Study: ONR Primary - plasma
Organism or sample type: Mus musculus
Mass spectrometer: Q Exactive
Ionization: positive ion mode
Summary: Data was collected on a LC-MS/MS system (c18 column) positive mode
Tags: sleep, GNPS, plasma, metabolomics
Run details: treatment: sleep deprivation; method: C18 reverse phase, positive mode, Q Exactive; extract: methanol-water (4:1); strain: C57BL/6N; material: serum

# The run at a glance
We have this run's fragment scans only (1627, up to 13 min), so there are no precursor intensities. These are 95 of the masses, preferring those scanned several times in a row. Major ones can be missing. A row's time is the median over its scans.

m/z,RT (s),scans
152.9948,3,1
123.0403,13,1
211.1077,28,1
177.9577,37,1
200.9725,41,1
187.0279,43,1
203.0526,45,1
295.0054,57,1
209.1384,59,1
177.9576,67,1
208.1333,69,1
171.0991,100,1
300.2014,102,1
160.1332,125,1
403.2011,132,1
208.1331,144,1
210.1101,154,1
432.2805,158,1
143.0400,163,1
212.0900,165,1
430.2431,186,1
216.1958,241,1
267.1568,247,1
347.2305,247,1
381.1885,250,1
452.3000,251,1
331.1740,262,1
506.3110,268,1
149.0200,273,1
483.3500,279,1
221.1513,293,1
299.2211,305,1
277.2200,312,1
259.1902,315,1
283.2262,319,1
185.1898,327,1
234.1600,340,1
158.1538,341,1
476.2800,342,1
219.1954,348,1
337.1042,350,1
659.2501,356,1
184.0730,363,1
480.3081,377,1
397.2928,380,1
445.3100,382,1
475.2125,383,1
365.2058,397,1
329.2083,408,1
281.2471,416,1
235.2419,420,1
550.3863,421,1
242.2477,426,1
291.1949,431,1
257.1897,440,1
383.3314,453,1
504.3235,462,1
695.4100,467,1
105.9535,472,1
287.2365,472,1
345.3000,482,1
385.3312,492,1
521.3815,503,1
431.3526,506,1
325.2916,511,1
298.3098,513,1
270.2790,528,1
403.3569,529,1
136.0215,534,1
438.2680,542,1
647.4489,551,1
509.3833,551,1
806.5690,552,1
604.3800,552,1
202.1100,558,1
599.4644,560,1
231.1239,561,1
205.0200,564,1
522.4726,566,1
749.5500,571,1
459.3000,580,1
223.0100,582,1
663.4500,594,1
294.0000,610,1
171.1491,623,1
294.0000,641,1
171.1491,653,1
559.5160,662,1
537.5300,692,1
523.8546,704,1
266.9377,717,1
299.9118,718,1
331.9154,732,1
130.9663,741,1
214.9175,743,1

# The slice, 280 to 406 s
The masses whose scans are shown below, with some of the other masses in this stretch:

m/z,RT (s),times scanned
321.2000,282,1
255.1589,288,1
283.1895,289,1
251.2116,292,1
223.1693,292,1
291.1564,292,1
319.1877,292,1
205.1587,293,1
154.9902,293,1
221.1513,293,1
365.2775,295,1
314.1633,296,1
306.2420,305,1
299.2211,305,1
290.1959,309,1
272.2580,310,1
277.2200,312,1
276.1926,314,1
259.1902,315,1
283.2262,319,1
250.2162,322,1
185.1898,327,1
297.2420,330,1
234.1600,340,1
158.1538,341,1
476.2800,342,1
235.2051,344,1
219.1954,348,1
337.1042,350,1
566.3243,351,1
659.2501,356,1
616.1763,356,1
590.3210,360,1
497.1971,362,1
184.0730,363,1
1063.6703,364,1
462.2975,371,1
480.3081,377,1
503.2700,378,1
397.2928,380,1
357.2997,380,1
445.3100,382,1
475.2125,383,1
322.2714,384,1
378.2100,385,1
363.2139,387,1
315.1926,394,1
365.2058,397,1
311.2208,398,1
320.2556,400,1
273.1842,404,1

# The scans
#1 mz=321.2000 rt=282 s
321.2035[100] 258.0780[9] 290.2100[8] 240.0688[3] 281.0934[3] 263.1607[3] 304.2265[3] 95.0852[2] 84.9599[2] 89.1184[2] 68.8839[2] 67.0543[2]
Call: Fragments with one fitting formula: 95.0852 C7H11+, 67.0543 C5H7+. No confident formula. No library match.

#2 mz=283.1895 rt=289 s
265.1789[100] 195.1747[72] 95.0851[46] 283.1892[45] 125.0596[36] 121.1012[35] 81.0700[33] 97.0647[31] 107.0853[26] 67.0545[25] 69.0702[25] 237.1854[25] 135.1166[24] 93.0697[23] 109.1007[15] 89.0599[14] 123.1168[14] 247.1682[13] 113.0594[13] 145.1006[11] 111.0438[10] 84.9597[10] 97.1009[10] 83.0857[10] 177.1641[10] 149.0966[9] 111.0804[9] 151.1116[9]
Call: The ion is C16H27O4+.
Annotated peaks:
- 67.0545 C5H7+
- 69.0702 C5H9+
- 81.0700 C6H9+
- 83.0857 C6H11+
- 93.0697 C7H9+
- 95.0851 C7H11+
- 97.0647 C6H9O+
- 97.1009 C7H13+
- 107.0853 C8H11+
- 109.1007 C8H13+
- 111.0438 C6H7O2+
- 111.0804 C7H11O+
- 113.0594 C6H9O2+
- 121.1012 C9H13+
- 123.1168 C9H15+
- 125.0596 C7H9O2+
- 135.1166 C10H15+
- 145.1006 C11H13+
- 149.0966 C10H13O+
- 151.1116 C10H15O+
- 177.1641 C13H21+
- 195.1747 C13H23O+
- 237.1854 C15H25O2+
- 265.1789 C16H25O3+
- 283.1892 C16H27O4+ (precursor)

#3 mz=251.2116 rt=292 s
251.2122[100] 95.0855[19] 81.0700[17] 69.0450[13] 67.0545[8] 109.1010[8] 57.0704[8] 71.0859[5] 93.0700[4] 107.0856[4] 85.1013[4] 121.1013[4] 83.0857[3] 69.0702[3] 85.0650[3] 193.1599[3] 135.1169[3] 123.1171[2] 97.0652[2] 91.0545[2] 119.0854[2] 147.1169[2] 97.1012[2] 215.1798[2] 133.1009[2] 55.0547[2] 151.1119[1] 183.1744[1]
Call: Tentative formulas, best first: C15H27N2O+, score 0.69. If right, neutral C15H26N2O, [M+H]+. Under C15H27N2O+: fragments: 183.1744 C12H23O+, 151.1119 C10H15O+, 147.1169 C11H15+, 135.1169 C10H15+, 133.1009 C10H13+, 123.1171 C9H15+, 121.1013 C9H13+, 119.0854 C9H11+, 109.1010 C8H13+, 107.0856 C8H11+, 97.1012 C7H13+, 97.0652 C6H9O+, 95.0855 C7H11+, 93.0700 C7H9+, 91.0545 C7H7+, 85.1013 C6H13+, 85.0650 C5H9O+, 83.0857 C6H11+, 81.0700 C6H9+, 71.0859 C5H11+, 69.0702 C5H9+, 69.0450 C3H5N2+, 67.0545 C5H7+, 57.0704 C4H9+, 55.0547 C4H7+. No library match.

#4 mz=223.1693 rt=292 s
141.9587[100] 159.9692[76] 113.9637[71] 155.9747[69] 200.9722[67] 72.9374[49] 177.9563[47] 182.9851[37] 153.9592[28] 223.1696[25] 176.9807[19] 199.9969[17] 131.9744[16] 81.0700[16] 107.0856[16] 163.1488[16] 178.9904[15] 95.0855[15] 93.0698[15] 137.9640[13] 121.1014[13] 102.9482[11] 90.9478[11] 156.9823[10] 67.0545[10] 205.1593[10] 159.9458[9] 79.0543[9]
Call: The ion is C14H23O2+. A better scan would help confirm this. Some main peaks are unassigned, so the spectrum may be mixed.

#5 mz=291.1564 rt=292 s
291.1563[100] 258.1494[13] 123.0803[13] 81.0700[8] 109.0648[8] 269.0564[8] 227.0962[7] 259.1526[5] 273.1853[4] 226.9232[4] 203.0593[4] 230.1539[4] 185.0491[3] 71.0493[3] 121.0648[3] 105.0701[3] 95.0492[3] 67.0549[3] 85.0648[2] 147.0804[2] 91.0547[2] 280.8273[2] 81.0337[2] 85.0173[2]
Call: Best ion formula, uncertain: C15H24NaO4+. A better scan would help confirm this.

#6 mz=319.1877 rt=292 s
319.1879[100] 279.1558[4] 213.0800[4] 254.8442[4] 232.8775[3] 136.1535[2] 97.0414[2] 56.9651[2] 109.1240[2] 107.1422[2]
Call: Best ion formula, uncertain: C17H28NaO4+. Another ion of the same compound would help confirm this.

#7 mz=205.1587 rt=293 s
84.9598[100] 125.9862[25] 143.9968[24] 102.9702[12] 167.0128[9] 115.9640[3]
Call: The ion is C14H21O+. A better scan would help confirm this. Some main peaks are unassigned, so the spectrum may be mixed.

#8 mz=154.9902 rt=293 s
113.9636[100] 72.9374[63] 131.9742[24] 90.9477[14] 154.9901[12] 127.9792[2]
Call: Likely inorganic or metal-containing ion.

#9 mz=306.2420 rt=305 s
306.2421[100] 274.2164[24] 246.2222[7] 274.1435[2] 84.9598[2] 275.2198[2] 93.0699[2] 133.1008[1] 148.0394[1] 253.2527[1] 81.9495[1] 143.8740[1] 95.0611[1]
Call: The ion is C19H32NO2+.
Annotated peaks:
- 93.0699 C7H9+
- 133.1008 C10H13+
- 246.2222 C17H28N+
- 274.2164 C18H28NO+
- 306.2421 C19H32NO2+ (precursor)

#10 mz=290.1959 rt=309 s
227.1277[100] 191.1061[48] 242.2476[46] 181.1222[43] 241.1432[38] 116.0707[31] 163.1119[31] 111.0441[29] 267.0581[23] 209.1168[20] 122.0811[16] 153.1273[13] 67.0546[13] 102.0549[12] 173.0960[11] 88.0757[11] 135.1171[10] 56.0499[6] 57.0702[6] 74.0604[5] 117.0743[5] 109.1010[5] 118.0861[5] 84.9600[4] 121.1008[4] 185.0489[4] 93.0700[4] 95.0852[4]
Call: The ion is C14H28NO5+.
Annotated peaks:
- 57.0702 C4H9+
- 67.0546 C5H7+
- 109.1010 C8H13+
- 111.0441 C6H7O2+
- 121.1008 C9H13+
- 135.1171 C10H15+
- 153.1273 C10H17O+
- 163.1119 C11H15O+
- 173.0960 C12H13O+
- 181.1222 C11H17O2+
- 191.1061 C12H15O2+
- 209.1168 C12H17O3+
- 227.1277 C12H19O4+
- 241.1432 C13H21O4+

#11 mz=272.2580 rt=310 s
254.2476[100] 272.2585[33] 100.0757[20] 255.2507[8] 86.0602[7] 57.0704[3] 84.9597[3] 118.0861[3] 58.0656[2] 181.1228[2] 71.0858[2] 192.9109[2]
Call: Ion C16H34NO2+, likely [M+H]+ of C16H33NO2; structure open.
Annotated peaks:
- 86.0602 C4H8NO+
- 100.0757 C5H10NO+
- 254.2476 C16H32NO+
- 272.2585 C16H34NO2+ (precursor)
Chance of each structure for C16H33NO2 [M+H]+:
- CCCCCCCCCCCCN1CCOC(O)C1 (in silico), p=0.11
- other, p=0.89

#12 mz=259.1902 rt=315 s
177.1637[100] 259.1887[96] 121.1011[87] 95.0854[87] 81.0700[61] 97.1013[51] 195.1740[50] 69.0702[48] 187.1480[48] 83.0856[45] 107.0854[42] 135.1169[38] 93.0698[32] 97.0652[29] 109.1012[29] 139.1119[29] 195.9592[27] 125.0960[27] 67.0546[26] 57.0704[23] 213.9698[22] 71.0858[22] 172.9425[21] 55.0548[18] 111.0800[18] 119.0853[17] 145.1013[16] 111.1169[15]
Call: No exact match. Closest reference: Brassylic acid, O=C(O)CCCCCCCCCCCC(=O)O ([M+H]+ 245.1747), shifted by +14.0157 (+CH2). Ion C14H27O4+, neutral C14H26O4. Likely change: one more CH2 (methylated form or homolog). The link is tentative.
Annotated peaks:
- 55.0548 C4H7+
- 57.0704 C4H9+
- 67.0546 C5H7+
- 69.0702 C5H9+
- 71.0858 C5H11+
- 81.0700 C6H9+
- 83.0856 C6H11+
- 93.0698 C7H9+
- 95.0854 C7H11+
- 97.0652 C6H9O+
- 97.1013 C7H13+
- 107.0854 C8H11+
- 109.1012 C8H13+
- 111.0800 C7H11O+
- 111.1169 C8H15+
- 119.0853 C9H11+
- 121.1011 C9H13+
- 125.0960 C8H13O+
- 135.1169 C10H15+
- 139.1119 C9H15O+
- 145.1013 C11H13+
- 177.1637 C13H21+
- 187.1480 C14H19+
- 195.1740 C13H23O+
- 259.1887 C14H27O4+ (precursor)

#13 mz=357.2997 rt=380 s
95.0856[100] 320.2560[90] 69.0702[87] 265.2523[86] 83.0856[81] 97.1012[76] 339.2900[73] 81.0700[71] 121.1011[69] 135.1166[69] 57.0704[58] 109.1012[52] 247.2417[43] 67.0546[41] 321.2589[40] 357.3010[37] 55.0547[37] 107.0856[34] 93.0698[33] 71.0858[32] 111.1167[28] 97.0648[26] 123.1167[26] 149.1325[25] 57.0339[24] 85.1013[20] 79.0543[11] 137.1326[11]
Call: [M+H]+ of MG 18:1, C21H40O4.
Annotated peaks:
- 55.0547 C4H7+
- 57.0339 C3H5O+
- 57.0704 C4H9+
- 67.0546 C5H7+
- 69.0702 C5H9+
- 71.0858 C5H11+
- 79.0543 C6H7+
- 81.0700 C6H9+
- 83.0856 C6H11+
- 85.1013 C6H13+
- 93.0698 C7H9+
- 95.0856 C7H11+
- 97.0648 C6H9O+
- 97.1012 C7H13+
- 107.0856 C8H11+
- 109.1012 C8H13+
- 111.1167 C8H15+
- 121.1011 C9H13+
- 123.1167 C9H15+
- 135.1166 C10H15+
- 137.1326 C10H17+
- 149.1325 C11H17+
- 247.2417 C18H31+
- 265.2523 C18H33O+
- 339.2900 C21H39O3+
- 357.3010 C21H41O4+ (precursor)

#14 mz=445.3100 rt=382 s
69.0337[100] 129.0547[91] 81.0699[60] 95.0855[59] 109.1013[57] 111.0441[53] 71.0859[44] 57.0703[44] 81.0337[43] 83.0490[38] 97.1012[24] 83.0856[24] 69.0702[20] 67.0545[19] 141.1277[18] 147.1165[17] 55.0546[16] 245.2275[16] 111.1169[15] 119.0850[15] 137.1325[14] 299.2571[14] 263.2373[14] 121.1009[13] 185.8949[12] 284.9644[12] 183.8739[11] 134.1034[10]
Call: Fragments with one fitting formula: 147.1165 C11H15+, 141.1277 C9H17O+, 137.1325 C10H17+, 129.0547 C6H9O3+, 121.1009 C9H13+, 119.0850 C9H11+, 111.1169 C8H15+, 111.0441 C6H7O2+, 109.1013 C8H13+, 97.1012 C7H13+, 95.0855 C7H11+, 83.0856 C6H11+, 83.0490 C5H7O+, 81.0699 C6H9+, 81.0337 C5H5O+, 71.0859 C5H11+, 69.0702 C5H9+, 69.0337 C4H5O+, 67.0545 C5H7+, 57.0703 C4H9+, 55.0546 C4H7+. Tentative formulas, best first: C23H45N2O4S+, score 0.12. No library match.

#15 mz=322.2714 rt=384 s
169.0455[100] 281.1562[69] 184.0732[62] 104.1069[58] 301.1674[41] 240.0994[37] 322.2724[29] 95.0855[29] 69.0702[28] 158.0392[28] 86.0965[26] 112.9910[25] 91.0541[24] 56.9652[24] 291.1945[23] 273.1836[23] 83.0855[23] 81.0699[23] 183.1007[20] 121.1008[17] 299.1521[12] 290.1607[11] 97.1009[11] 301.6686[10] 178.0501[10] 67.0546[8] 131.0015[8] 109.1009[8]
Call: Fragments with one fitting formula: 121.1008 C9H13+, 109.1009 C8H13+, 104.1069 C5H14NO+, 97.1009 C7H13+, 95.0855 C7H11+, 91.0541 C7H7+, 86.0965 C5H12N+, 83.0855 C6H11+, 81.0699 C6H9+, 69.0702 C5H9+, 67.0546 C5H7+. Often a marker: 104.1069 (choline), 91.0541 (benzyl or tropylium); isomers are possible. No confident formula. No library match.

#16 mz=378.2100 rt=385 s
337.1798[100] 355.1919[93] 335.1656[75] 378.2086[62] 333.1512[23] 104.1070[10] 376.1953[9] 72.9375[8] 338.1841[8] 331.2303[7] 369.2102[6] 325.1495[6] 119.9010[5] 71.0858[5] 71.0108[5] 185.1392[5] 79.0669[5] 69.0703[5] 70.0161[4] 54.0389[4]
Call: Precursor loses C2H7N to 333.1512. Fragments with one fitting formula: 104.1070 C5H14NO+, 71.0858 C5H11+. No confident formula. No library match.

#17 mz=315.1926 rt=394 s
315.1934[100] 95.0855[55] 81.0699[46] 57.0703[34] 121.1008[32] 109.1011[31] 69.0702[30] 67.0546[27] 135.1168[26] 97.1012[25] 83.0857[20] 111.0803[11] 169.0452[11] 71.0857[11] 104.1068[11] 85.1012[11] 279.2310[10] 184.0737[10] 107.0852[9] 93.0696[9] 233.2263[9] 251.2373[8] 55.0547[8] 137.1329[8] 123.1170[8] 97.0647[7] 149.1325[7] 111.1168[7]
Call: The ion is C18H28NaO3+. Another ion of the same compound would help confirm this.
Annotated peaks:
- 55.0547 C4H7+
- 57.0703 C4H9+
- 67.0546 C5H7+
- 69.0702 C5H9+
- 71.0857 C5H11+
- 81.0699 C6H9+
- 83.0857 C6H11+
- 85.1012 C6H13+
- 93.0696 C7H9+
- 95.0855 C7H11+
- 97.0647 C6H9O+
- 97.1012 C7H13+
- 107.0852 C8H11+
- 109.1011 C8H13+
- 111.0803 C7H11O+
- 111.1168 C8H15+
- 121.1008 C9H13+
- 123.1170 C9H15+
- 135.1168 C10H15+
- 137.1329 C10H17+
- 149.1325 C11H17+
- 315.1934 C18H28NaO3+ (precursor)

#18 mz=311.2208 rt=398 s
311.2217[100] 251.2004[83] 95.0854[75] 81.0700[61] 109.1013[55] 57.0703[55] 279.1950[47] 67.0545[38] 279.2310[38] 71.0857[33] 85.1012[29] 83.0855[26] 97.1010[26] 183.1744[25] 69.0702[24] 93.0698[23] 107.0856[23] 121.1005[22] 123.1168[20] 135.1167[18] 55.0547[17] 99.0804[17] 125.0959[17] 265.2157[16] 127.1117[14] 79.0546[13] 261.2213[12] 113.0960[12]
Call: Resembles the [M+H]+ spectrum of FA 18:2;O (m/z 297.2424); the precursor differs by +O -H2. That gives C18H30O4 ([M+H]+). The formula is firmer than the structure.
Annotated peaks:
- 55.0547 C4H7+
- 57.0703 C4H9+
- 67.0545 C5H7+
- 69.0702 C5H9+
- 71.0857 C5H11+
- 79.0546 C6H7+
- 81.0700 C6H9+
- 83.0855 C6H11+
- 85.1012 C6H13+
- 93.0698 C7H9+
- 95.0854 C7H11+
- 97.1010 C7H13+
- 99.0804 C6H11O+
- 107.0856 C8H11+
- 109.1013 C8H13+
- 121.1005 C9H13+
- 123.1168 C9H15+
- 125.0959 C8H13O+
- 135.1167 C10H15+
- 311.2217 C18H31O4+ (precursor)

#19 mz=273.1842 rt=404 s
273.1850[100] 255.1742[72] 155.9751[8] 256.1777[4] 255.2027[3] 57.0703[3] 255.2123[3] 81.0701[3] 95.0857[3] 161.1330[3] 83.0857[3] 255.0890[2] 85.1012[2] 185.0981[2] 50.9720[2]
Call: Ion C18H25O2+, likely [M+H]+ of C18H24O2; structure open.
Annotated peaks:
- 57.0703 C4H9+
- 81.0701 C6H9+
- 95.0857 C7H11+
- 255.1742 C18H23O+
- 273.1850 C18H25O2+ (precursor)

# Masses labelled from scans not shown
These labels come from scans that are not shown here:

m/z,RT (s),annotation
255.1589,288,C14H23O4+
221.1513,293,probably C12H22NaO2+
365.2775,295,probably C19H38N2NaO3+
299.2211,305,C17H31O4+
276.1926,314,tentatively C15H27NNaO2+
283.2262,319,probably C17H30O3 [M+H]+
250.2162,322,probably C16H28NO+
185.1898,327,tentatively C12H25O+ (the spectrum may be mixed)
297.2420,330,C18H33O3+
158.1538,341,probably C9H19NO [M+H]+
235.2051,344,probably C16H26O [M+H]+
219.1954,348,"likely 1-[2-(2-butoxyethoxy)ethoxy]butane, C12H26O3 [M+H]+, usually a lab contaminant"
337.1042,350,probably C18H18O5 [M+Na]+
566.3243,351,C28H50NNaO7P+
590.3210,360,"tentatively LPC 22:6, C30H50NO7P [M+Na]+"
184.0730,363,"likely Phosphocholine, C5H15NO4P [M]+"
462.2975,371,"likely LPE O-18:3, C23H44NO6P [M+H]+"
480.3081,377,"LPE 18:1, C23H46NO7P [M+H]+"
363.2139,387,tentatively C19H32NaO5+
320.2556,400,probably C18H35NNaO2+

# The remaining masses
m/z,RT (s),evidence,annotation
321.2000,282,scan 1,no label
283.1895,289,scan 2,C16H27O4+
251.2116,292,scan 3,no label
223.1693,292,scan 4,probably C14H23O2+ (the spectrum may be mixed)
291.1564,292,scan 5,tentatively C15H24NaO4+
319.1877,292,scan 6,tentatively C17H28NaO4+
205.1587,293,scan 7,probably C14H21O+ (the spectrum may be mixed)
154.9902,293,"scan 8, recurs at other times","probably an inorganic or metal-containing ion (perhaps background, or a peak's tail)"
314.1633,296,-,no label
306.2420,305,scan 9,C19H32NO2+
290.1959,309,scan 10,C14H28NO5+
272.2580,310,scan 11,probably C16H33NO2 [M+H]+
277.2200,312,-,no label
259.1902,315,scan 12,probably C14H26O4 [M+H]+
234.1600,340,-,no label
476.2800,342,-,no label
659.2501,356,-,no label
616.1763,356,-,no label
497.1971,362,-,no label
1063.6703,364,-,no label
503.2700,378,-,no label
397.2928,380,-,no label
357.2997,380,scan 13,"MG 18:1, C21H40O4 [M+H]+"
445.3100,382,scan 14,no label
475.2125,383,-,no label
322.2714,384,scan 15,no label
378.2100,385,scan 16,no label
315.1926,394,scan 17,probably C18H28NaO3+
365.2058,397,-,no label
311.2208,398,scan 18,probably C18H30O4 [M+H]+
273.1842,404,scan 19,probably C18H24O2 [M+H]+